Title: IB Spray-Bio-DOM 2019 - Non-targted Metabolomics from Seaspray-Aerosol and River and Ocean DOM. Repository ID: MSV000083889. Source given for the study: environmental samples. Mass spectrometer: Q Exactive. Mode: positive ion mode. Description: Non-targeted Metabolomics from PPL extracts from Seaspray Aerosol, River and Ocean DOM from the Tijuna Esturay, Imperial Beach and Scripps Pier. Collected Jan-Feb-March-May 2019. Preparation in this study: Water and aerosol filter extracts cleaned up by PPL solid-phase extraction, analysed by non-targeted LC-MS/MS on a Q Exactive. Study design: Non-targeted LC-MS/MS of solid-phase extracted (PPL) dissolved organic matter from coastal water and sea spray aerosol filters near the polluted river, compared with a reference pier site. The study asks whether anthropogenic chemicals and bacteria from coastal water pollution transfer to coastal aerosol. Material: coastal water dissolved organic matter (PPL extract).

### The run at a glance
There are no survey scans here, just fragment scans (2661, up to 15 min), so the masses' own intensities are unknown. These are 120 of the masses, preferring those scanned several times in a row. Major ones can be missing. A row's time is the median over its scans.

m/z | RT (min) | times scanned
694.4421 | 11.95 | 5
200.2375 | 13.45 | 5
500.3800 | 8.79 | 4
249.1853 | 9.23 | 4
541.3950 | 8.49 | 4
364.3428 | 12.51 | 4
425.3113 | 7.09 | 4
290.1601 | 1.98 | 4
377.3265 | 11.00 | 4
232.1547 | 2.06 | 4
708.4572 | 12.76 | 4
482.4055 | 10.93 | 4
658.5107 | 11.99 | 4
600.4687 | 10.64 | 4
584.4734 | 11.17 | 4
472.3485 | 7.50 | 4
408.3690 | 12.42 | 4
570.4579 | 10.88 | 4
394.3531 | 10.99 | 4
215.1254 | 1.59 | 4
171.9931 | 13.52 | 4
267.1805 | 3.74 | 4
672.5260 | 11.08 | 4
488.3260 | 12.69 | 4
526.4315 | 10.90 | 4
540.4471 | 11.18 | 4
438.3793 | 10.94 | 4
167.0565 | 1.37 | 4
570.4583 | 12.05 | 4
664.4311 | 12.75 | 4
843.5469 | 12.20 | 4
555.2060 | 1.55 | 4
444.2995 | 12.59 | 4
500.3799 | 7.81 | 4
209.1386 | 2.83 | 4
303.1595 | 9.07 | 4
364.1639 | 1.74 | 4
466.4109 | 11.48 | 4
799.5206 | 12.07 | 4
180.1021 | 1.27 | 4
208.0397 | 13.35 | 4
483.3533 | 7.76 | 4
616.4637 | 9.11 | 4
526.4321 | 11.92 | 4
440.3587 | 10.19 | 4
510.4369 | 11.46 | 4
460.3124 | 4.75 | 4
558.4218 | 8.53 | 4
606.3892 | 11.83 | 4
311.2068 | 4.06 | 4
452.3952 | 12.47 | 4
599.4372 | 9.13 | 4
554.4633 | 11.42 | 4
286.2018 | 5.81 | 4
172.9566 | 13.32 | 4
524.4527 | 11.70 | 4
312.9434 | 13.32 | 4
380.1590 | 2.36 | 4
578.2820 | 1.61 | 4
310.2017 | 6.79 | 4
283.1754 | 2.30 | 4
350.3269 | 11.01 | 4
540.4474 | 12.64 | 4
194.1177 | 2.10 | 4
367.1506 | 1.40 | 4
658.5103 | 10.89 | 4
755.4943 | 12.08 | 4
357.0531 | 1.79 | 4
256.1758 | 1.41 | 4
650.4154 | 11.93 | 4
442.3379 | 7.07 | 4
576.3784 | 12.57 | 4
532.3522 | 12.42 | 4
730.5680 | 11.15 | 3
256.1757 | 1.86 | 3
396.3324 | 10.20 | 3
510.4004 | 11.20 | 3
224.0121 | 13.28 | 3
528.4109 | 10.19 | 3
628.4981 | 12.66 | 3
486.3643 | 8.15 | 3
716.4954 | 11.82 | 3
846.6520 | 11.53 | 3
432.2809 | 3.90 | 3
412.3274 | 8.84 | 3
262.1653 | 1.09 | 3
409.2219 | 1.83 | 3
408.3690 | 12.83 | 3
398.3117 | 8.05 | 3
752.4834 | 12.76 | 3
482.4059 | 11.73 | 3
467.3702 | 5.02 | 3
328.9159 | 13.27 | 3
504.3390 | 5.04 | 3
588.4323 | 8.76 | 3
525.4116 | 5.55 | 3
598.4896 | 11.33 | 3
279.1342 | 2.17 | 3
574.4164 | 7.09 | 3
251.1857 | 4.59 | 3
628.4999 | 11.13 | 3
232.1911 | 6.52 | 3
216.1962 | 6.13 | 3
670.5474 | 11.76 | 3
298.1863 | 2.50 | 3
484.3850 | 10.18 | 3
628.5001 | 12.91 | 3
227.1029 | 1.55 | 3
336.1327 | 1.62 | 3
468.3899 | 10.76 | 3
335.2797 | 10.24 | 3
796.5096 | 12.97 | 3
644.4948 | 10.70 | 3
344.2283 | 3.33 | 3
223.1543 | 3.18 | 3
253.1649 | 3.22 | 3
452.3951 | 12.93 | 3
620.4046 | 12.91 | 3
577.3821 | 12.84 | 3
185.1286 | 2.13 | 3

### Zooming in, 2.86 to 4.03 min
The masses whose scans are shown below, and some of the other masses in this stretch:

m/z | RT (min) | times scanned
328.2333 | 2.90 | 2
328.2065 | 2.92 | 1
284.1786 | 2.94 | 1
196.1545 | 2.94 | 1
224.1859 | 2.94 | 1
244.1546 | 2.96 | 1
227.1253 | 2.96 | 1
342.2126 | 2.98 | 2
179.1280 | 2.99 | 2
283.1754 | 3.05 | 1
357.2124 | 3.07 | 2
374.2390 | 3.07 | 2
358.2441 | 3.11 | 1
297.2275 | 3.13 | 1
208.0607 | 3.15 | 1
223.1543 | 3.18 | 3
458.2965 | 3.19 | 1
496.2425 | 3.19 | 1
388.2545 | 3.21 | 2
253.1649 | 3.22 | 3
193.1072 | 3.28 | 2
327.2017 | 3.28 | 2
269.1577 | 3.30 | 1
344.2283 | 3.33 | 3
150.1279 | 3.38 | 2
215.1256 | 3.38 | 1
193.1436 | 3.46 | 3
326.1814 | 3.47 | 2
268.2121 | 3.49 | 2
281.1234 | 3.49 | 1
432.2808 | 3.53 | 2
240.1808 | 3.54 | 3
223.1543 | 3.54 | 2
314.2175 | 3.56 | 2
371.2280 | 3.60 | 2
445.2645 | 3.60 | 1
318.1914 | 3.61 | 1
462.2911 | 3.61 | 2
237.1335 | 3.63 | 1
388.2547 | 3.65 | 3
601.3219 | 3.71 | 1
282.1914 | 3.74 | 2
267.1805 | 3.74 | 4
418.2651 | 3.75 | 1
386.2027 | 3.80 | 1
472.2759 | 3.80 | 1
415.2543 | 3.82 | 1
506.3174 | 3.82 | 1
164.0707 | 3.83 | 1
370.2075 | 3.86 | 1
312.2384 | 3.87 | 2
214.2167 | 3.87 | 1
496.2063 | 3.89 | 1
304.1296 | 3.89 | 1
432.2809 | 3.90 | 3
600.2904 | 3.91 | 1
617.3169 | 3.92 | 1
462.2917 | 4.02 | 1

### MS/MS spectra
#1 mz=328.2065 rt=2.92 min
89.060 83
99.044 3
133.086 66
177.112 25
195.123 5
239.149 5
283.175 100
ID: Fragments with one fitting formula: 89.060 C4H9O2+. Often a marker: 89.060 (polyethylene glycol unit); isomers are possible. Formula: undetermined. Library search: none.

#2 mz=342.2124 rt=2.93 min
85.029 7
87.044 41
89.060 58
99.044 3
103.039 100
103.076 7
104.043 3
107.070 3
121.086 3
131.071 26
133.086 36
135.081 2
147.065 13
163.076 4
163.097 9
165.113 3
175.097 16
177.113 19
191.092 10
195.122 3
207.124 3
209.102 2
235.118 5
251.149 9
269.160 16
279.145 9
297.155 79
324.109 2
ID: [M+NH4]+ of C14H28O8; a weak lead is CCOC(=O)COCCOCCOCCOCCOCCO or something close to it.
Fragment ions: 85.029 C4H5O2+; 87.044 C4H7O2+; 89.060 C4H9O2+; 103.039 C4H7O3+; 103.076 C5H11O2+; 131.071 C6H11O3+; 147.065 C6H11O4+; 163.097 C7H15O4+; 175.097 C8H15O4+; 177.113 C8H17O4+; 251.149 C11H23O6+ loss of C3H9NO2; 269.160 C11H25O7+ loss of C3H7NO; 279.145 C12H23O7+; 297.155 C12H25O8+ loss of C2H7N
Structure candidates for C14H28O8 [M+NH4]+, most likely first: CCOC(=O)COCCOCCOCCOCCOCCO: 42%; something else: 58%

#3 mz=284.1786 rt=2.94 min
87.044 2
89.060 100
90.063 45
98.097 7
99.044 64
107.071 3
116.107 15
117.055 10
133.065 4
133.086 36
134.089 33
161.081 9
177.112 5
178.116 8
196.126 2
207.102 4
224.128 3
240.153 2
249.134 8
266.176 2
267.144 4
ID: [M+H]+ of C12H26O7; best candidate, uncertain: Hexaethylene glycol, OCCOCCOCCOCCOCCOCCO. What was isolated is the M+1 isotope of that ion.

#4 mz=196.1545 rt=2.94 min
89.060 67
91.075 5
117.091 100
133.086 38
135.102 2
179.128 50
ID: Likely 2-[2-(2-Ethoxyethoxy)ethoxy]ethanol, CCOCCOCCOCCO (C8H18O4, [M+NH4]+).
Fragment ions: 89.060 C4H9O2+; 91.075 C4H11O2+; 117.091 C6H13O2+; 179.128 C8H19O4+ loss of NH3
Structure candidates for C8H18O4 [M+NH4]+, most likely first: 2-[2-(2-Ethoxyethoxy)ethoxy]ethanol, CCOCCOCCOCCO: 74%; something else: 26%

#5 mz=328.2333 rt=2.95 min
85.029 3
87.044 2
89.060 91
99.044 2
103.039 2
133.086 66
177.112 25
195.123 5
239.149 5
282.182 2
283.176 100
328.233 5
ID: [M+NH4]+ of C14H30O7; best candidate, uncertain: CCOCCOCCOCCOCCOCCOCCO.
Fragment ions: 89.060 C4H9O2+; 177.112 C8H17O4+; 195.123 C8H19O5+; 239.149 C10H23O6+ loss of C4H11NO; 283.176 C12H27O7+ loss of C2H7N; 328.233 C14H34NO7+ precursor
Structure candidates for C14H30O7 [M+NH4]+, most likely first: CCOCCOCCOCCOCCOCCOCCO: 63%; something else: 37%

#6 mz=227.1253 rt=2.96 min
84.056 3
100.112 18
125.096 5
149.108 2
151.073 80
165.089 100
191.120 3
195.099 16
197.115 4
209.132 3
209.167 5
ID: Mass differences fit CH4O to 195.099. Formula: undetermined. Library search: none.

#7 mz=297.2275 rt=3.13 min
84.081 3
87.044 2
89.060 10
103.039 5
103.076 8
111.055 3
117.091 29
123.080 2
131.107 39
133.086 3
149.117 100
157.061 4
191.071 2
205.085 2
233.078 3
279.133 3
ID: The ion is C14H33O6+.
Fragment ions: 89.060 C4H9O2+; 103.039 C4H7O3+; 103.076 C5H11O2+; 117.091 C6H13O2+; 131.107 C7H15O2+; 149.117 C7H17O3+

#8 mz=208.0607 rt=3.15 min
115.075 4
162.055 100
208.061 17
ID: Likely formula C10H9NO4 ([M+H]+, ion C10H10NO4+).
Fragment ions: 162.055 C9H8NO2+ loss of CH2O2; 208.061 C10H10NO4+ precursor

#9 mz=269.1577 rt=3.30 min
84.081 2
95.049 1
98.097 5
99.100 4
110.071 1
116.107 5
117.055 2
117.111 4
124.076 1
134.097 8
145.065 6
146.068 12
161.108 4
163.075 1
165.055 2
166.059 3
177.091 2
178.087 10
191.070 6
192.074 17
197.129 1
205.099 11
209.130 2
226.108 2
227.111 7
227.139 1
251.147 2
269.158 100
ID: Mass differences fit H2O to 251.147, C3H6 to 227.111. Fragments with one fitting formula: 116.107 C6H14NO+, 98.097 C6H12N+, 95.049 C6H7O+, 84.081 C5H10N+. Formula: undetermined. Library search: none.

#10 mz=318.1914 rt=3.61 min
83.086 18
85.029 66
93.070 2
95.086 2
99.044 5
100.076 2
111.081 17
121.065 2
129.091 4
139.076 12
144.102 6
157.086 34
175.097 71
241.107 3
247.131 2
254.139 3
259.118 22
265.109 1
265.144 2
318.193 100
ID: The ion is C15H28NO6+.
Fragment ions: 83.086 C6H11+; 85.029 C4H5O2+; 99.044 C5H7O2+; 111.081 C7H11O+; 129.091 C7H13O2+; 139.076 C8H11O2+; 144.102 C7H14NO2+; 157.086 C8H13O3+; 175.097 C8H15O4+; 241.107 C12H17O5+; 254.139 C13H20NO4+; 259.118 C12H19O6+ loss of C3H9N; 318.193 C15H28NO6+ precursor

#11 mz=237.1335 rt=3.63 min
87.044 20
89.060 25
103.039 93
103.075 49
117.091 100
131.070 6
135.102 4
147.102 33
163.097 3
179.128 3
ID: The ion is C10H21O6+.
Fragment ions: 87.044 C4H7O2+; 89.060 C4H9O2+; 103.039 C4H7O3+; 103.075 C5H11O2+; 117.091 C6H13O2+; 131.070 C6H11O3+; 147.102 C7H15O3+ loss of C3H6O3

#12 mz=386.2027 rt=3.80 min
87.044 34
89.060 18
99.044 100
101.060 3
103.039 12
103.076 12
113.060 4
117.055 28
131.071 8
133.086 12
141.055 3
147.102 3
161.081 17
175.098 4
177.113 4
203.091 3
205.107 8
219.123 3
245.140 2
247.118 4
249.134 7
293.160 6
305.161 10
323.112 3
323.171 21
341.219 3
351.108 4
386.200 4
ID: Likely formula C15H28O10 ([M+NH4]+, ion C15H32NO10+).
Fragment ions: 87.044 C4H7O2+; 89.060 C4H9O2+; 99.044 C5H7O2+; 103.039 C4H7O3+; 103.076 C5H11O2+; 117.055 C5H9O3+; 131.071 C6H11O3+; 161.081 C7H13O4+; 175.098 C8H15O4+; 205.107 C9H17O5+; 249.134 C11H21O6+; 293.160 C13H25O7+ loss of C2H7NO3; 305.161 C14H25O7+; 323.171 C14H27O8+ loss of CH5NO2; 386.200 C15H32NO10+ precursor

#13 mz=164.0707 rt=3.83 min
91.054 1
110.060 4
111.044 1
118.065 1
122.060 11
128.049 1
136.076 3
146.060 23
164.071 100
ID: Likely formula C9H9NO2 ([M+H]+, ion C9H10NO2+).
Fragment ions: 110.060 C6H8NO+ loss of C3H2O; 118.065 C8H8N+ loss of CH2O2; 122.060 C7H8NO+ loss of C2H2O; 128.049 C9H6N+ loss of 2 H2O; 136.076 C8H10NO+ loss of CO; 146.060 C9H8NO+ loss of H2O; 164.071 C9H10NO2+ precursor
Structure candidates for C9H9NO2 [M+H]+, most likely first: O=C1CCc2cc(O)ccc2N1: 30%; 5-hydroxy-3,4-dihydro-2(1h)-quinolinone, O=C1CCc2c(O)cccc2N1: 17%; 7-Hydroxy-3,4-dihydrocarbostyril, O=C1CCc2ccc(O)cc2N1: 17%; O=C1CCc2cccc(O)c2N1: 4%; something else: 32%

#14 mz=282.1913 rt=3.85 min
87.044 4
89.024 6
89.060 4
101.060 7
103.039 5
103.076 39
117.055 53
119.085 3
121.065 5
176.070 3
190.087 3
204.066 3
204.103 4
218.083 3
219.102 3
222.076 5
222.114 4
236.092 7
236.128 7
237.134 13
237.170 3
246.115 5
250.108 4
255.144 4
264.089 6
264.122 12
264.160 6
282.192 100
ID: Likely formula C12H24O6 ([M+NH4]+, ion C12H28NO6+).
Fragment ions: 87.044 C4H7O2+; 89.024 C3H5O3+; 89.060 C4H9O2+; 101.060 C5H9O2+; 103.039 C4H7O3+; 103.076 C5H11O2+; 117.055 C5H9O3+; 119.085 C9H11+; 121.065 C8H9O+; 237.134 C10H21O6+ loss of C2H7N; 237.170 C11H25O5+ loss of CH3NO; 282.192 C12H28NO6+ precursor
Structure candidates for C12H24O6 [M+NH4]+, most likely first: ethyl 3-[2-[2-(2-methoxyethoxy)ethoxy]ethoxy]propanoate, CCOC(=O)CCOCCOCCOCCOC: 48%; something else: 52%

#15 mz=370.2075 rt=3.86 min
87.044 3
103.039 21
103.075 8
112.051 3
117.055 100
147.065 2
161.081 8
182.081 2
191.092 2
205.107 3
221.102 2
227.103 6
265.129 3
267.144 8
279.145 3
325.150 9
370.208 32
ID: Likely formula C15H28O9 ([M+NH4]+, ion C15H32NO9+).
Fragment ions: 103.039 C4H7O3+; 103.075 C5H11O2+; 117.055 C5H9O3+; 161.081 C7H13O4+; 267.144 C11H23O7+; 325.150 C13H25O9+ loss of C2H7N; 370.208 C15H32NO9+ precursor
Structure candidates for C15H28O9 [M+NH4]+, most likely first: COC(=O)CCOCCOCCOCCOCCOCC(=O)OC: 21%; COC(=O)CCOCCOCCOCCOCCOCCC(=O)O: 13%; something else: 66%

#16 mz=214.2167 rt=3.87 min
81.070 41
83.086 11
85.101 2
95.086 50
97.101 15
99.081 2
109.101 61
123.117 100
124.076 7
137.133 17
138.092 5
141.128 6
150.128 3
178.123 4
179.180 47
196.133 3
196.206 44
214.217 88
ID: Likely formula C13H27NO ([M+H]+, ion C13H28NO+).
Fragment ions: 81.070 C6H9+; 83.086 C6H11+; 95.086 C7H11+; 97.101 C7H13+; 109.101 C8H13+; 137.133 C10H17+; 141.128 C9H17O+ loss of C4H11N; 179.180 C13H23+ loss of H2O + NH3; 196.206 C13H26N+ loss of H2O; 214.217 C13H28NO+ precursor

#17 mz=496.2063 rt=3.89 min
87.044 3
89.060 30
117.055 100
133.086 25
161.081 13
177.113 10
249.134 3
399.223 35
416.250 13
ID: Mass differences fit SO3 to 416.250. Fragments with one fitting formula: 161.081 C7H13O4+, 117.055 C5H9O3+, 89.060 C4H9O2+. Often a marker: 89.060 (polyethylene glycol unit); isomers are possible. Formula candidates: C17H38NO13S+ 0.10. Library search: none.

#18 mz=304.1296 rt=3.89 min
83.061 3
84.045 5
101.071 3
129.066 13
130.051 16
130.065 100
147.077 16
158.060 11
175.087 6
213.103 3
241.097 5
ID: Likely indol-3-ylacetylglutamine, NC(=O)CCC(NC(=O)Cc1c[nH]c2ccccc12)C(=O)O (C15H17N3O4, [M+H]+).
Fragment ions: 84.045 C4H6NO+; 129.066 C5H9N2O2+; 130.051 C5H8NO3+; 130.065 C9H8N+ indolylmethyl (quinolinium); 147.077 C5H11N2O3+; 158.060 C10H8NO+; 175.087 C10H11N2O+; 241.097 C14H13N2O2+ loss of CH5NO2
Structure candidates for C15H17N3O4 [M+H]+, most likely first: indol-3-ylacetylglutamine, NC(=O)CCC(NC(=O)Cc1c[nH]c2ccccc12)C(=O)O: 72%; something else: 28%

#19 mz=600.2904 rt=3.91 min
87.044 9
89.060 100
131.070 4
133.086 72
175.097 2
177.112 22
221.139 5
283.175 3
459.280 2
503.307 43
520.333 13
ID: [M+NH4]+ of C22H46O15S; best candidate, uncertain: O=S(=O)(O)OCCOCCOCCOCCOCCOCCOCCOCCOCCOCCOCCO.
Fragment ions: 87.044 C4H7O2+; 89.060 C4H9O2+; 177.112 C8H17O4+; 221.139 C10H21O5+; 503.307 C22H47O12+ loss of H3NO3S
Structure candidates for C22H46O15S [M+NH4]+, most likely first: O=S(=O)(O)OCCOCCOCCOCCOCCOCCOCCOCCOCCOCCOCCO: 67%; something else: 33%

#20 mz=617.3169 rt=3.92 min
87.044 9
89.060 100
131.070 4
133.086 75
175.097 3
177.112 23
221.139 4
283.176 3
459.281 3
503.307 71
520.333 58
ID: Tentative composition C22H53N2O15S+. Another ion of the same compound would help confirm this.
Fragment ions: 87.044 C4H7O2+; 89.060 C4H9O2+; 177.112 C8H17O4+

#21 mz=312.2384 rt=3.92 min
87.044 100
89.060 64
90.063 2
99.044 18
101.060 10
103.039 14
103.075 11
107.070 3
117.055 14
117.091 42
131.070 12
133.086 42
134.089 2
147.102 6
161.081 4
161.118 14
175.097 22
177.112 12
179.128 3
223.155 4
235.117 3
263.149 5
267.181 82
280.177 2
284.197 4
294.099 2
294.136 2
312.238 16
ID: Likely formula C14H30O6 ([M+NH4]+, ion C14H34NO6+). Class: Organooxygen compounds.
Fragment ions: 87.044 C4H7O2+; 89.060 C4H9O2+; 99.044 C5H7O2+; 101.060 C5H9O2+; 103.039 C4H7O3+; 103.075 C5H11O2+; 117.055 C5H9O3+; 117.091 C6H13O2+; 131.070 C6H11O3+; 147.102 C7H15O3+; 161.118 C8H17O3+; 267.181 C12H27O6+ loss of C2H7N; 312.238 C14H34NO6+ precursor

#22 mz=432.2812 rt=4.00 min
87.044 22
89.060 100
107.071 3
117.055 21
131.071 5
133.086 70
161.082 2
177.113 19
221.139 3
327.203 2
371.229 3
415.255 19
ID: Likely Nonaethylene glycol, OCCOCCOCCOCCOCCOCCOCCOCCOCCO (C18H38O10, [M+NH4]+).
Fragment ions: 87.044 C4H7O2+; 89.060 C4H9O2+; 117.055 C5H9O3+; 131.071 C6H11O3+; 177.113 C8H17O4+; 415.255 C18H39O10+ loss of NH3
Structure candidates for C18H38O10 [M+NH4]+, most likely first: Nonaethylene glycol, OCCOCCOCCOCCOCCOCCOCCOCCOCCO: 72%; something else: 28%

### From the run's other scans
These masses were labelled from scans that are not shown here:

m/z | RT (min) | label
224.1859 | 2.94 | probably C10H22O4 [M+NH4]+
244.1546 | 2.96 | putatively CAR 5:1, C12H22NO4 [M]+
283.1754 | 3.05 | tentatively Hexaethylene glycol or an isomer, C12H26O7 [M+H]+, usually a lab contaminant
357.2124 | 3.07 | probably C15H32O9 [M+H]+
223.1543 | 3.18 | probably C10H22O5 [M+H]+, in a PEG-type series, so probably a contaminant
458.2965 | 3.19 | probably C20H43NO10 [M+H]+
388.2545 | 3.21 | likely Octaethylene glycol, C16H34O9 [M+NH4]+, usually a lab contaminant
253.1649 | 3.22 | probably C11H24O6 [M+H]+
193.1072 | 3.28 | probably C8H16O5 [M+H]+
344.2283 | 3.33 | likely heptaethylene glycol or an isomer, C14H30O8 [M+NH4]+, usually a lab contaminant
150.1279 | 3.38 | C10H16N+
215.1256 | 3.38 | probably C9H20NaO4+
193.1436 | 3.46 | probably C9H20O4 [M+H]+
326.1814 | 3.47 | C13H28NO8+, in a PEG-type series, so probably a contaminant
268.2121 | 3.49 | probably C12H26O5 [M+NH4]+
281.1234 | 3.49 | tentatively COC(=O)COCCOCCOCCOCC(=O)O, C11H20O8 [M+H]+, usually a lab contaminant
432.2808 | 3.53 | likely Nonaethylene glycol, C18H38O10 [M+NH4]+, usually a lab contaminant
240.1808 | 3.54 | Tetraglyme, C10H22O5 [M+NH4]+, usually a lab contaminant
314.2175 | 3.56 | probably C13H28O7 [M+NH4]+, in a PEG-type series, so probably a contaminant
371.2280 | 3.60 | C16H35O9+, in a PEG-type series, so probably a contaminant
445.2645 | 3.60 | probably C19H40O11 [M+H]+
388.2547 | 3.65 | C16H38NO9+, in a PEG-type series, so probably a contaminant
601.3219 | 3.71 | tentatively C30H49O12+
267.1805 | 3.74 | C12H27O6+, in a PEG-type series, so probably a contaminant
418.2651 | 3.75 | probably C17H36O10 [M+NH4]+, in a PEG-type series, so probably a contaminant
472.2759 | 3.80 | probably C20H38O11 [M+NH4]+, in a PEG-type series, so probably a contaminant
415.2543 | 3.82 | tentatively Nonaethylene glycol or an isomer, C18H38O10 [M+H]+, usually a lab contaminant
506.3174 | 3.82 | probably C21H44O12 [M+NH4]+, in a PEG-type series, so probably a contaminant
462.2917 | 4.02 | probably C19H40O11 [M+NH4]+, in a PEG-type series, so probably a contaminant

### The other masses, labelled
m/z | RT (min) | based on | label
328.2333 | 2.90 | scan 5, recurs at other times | tentatively CCOCCOCCOCCOCCOCCOCCO, C14H30O7 [M+NH4]+, usually a lab contaminant (perhaps background, or a peak's tail)
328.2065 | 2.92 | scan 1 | unassigned
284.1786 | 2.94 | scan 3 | perhaps an isotope peak of C12H27O7+
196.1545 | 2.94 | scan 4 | likely 2-[2-(2-Ethoxyethoxy)ethoxy]ethanol, C8H18O4 [M+NH4]+, usually a lab contaminant
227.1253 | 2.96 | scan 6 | unassigned
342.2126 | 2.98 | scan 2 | tentatively CCOC(=O)COCCOCCOCCOCCOCCO or an isomer, C14H28O8 [M+NH4]+, usually a lab contaminant
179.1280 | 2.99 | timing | probably [M+H]+ of the molecule that gives 196.1545 (likely 2-[2-(2-Ethoxyethoxy)ethoxy]ethanol), usually a lab contaminant
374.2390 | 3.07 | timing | probably [M+NH4]+ of the molecule that gives 357.2124 (C15H32O9)
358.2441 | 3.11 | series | probably an ethoxylated polymer, in a series 44.026 Da apart in neutral mass
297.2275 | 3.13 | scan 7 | C14H33O6+
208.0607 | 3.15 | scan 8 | probably C10H9NO4 [M+H]+
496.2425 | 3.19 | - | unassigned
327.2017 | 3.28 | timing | probably [M+H]+ of the molecule that gives 344.2283 (likely heptaethylene glycol or an isomer), usually a lab contaminant
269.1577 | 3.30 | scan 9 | unassigned
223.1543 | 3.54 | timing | probably [M+H]+ of the molecule that gives 240.1808 (Tetraglyme), usually a lab contaminant
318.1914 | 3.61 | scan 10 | C15H28NO6+
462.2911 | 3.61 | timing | probably [M+NH4]+ of the molecule that gives 445.2645 (C19H40O11)
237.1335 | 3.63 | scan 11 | C10H21O6+
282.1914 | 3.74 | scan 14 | probably C12H24O6 [M+NH4]+
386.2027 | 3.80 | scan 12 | probably C15H28O10 [M+NH4]+
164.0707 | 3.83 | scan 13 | probably C9H9NO2 [M+H]+
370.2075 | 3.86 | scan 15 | probably C15H28O9 [M+NH4]+, in a PEG-type series, so probably a contaminant
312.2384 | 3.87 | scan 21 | probably C14H30O6 [M+NH4]+
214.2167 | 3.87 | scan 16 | probably C13H27NO [M+H]+
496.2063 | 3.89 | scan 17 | unassigned
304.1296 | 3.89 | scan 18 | likely indol-3-ylacetylglutamine, C15H17N3O4 [M+H]+
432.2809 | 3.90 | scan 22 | likely Nonaethylene glycol, C18H38O10 [M+NH4]+, usually a lab contaminant
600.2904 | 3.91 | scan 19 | tentatively O=S(=O)(O)OCCOCCOCCOCCOCCOCCOCCOCCOCCOCCOCCO, C22H46O15S [M+NH4]+, usually a lab contaminant
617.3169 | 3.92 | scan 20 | tentatively C22H53N2O15S+

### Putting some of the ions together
- At 2.94 min, 2 masses probably come from one molecule, likely 2-[2-(2-Ethoxyethoxy)ethoxy]ethanol (C8H18O4), usually a lab contaminant: 196.1545 [M+NH4]+ and 179.1280 [M+H]+.
- At 3.07 min, 2 masses probably come from one molecule, C15H32O9: 357.2124 [M+H]+ and 374.2390 [M+NH4]+.
- At 3.33 min, 2 masses probably come from one molecule, likely heptaethylene glycol or an isomer (C14H30O8), usually a lab contaminant: 344.2283 [M+NH4]+ and 327.2017 [M+H]+.
- At 3.54 min, 2 masses probably come from one molecule, Tetraglyme (C10H22O5), usually a lab contaminant: 240.1808 [M+NH4]+ and 223.1543 [M+H]+.
- At 3.60 min, 2 masses probably come from one molecule, C19H40O11: 445.2645 [M+H]+ and 462.2911 [M+NH4]+.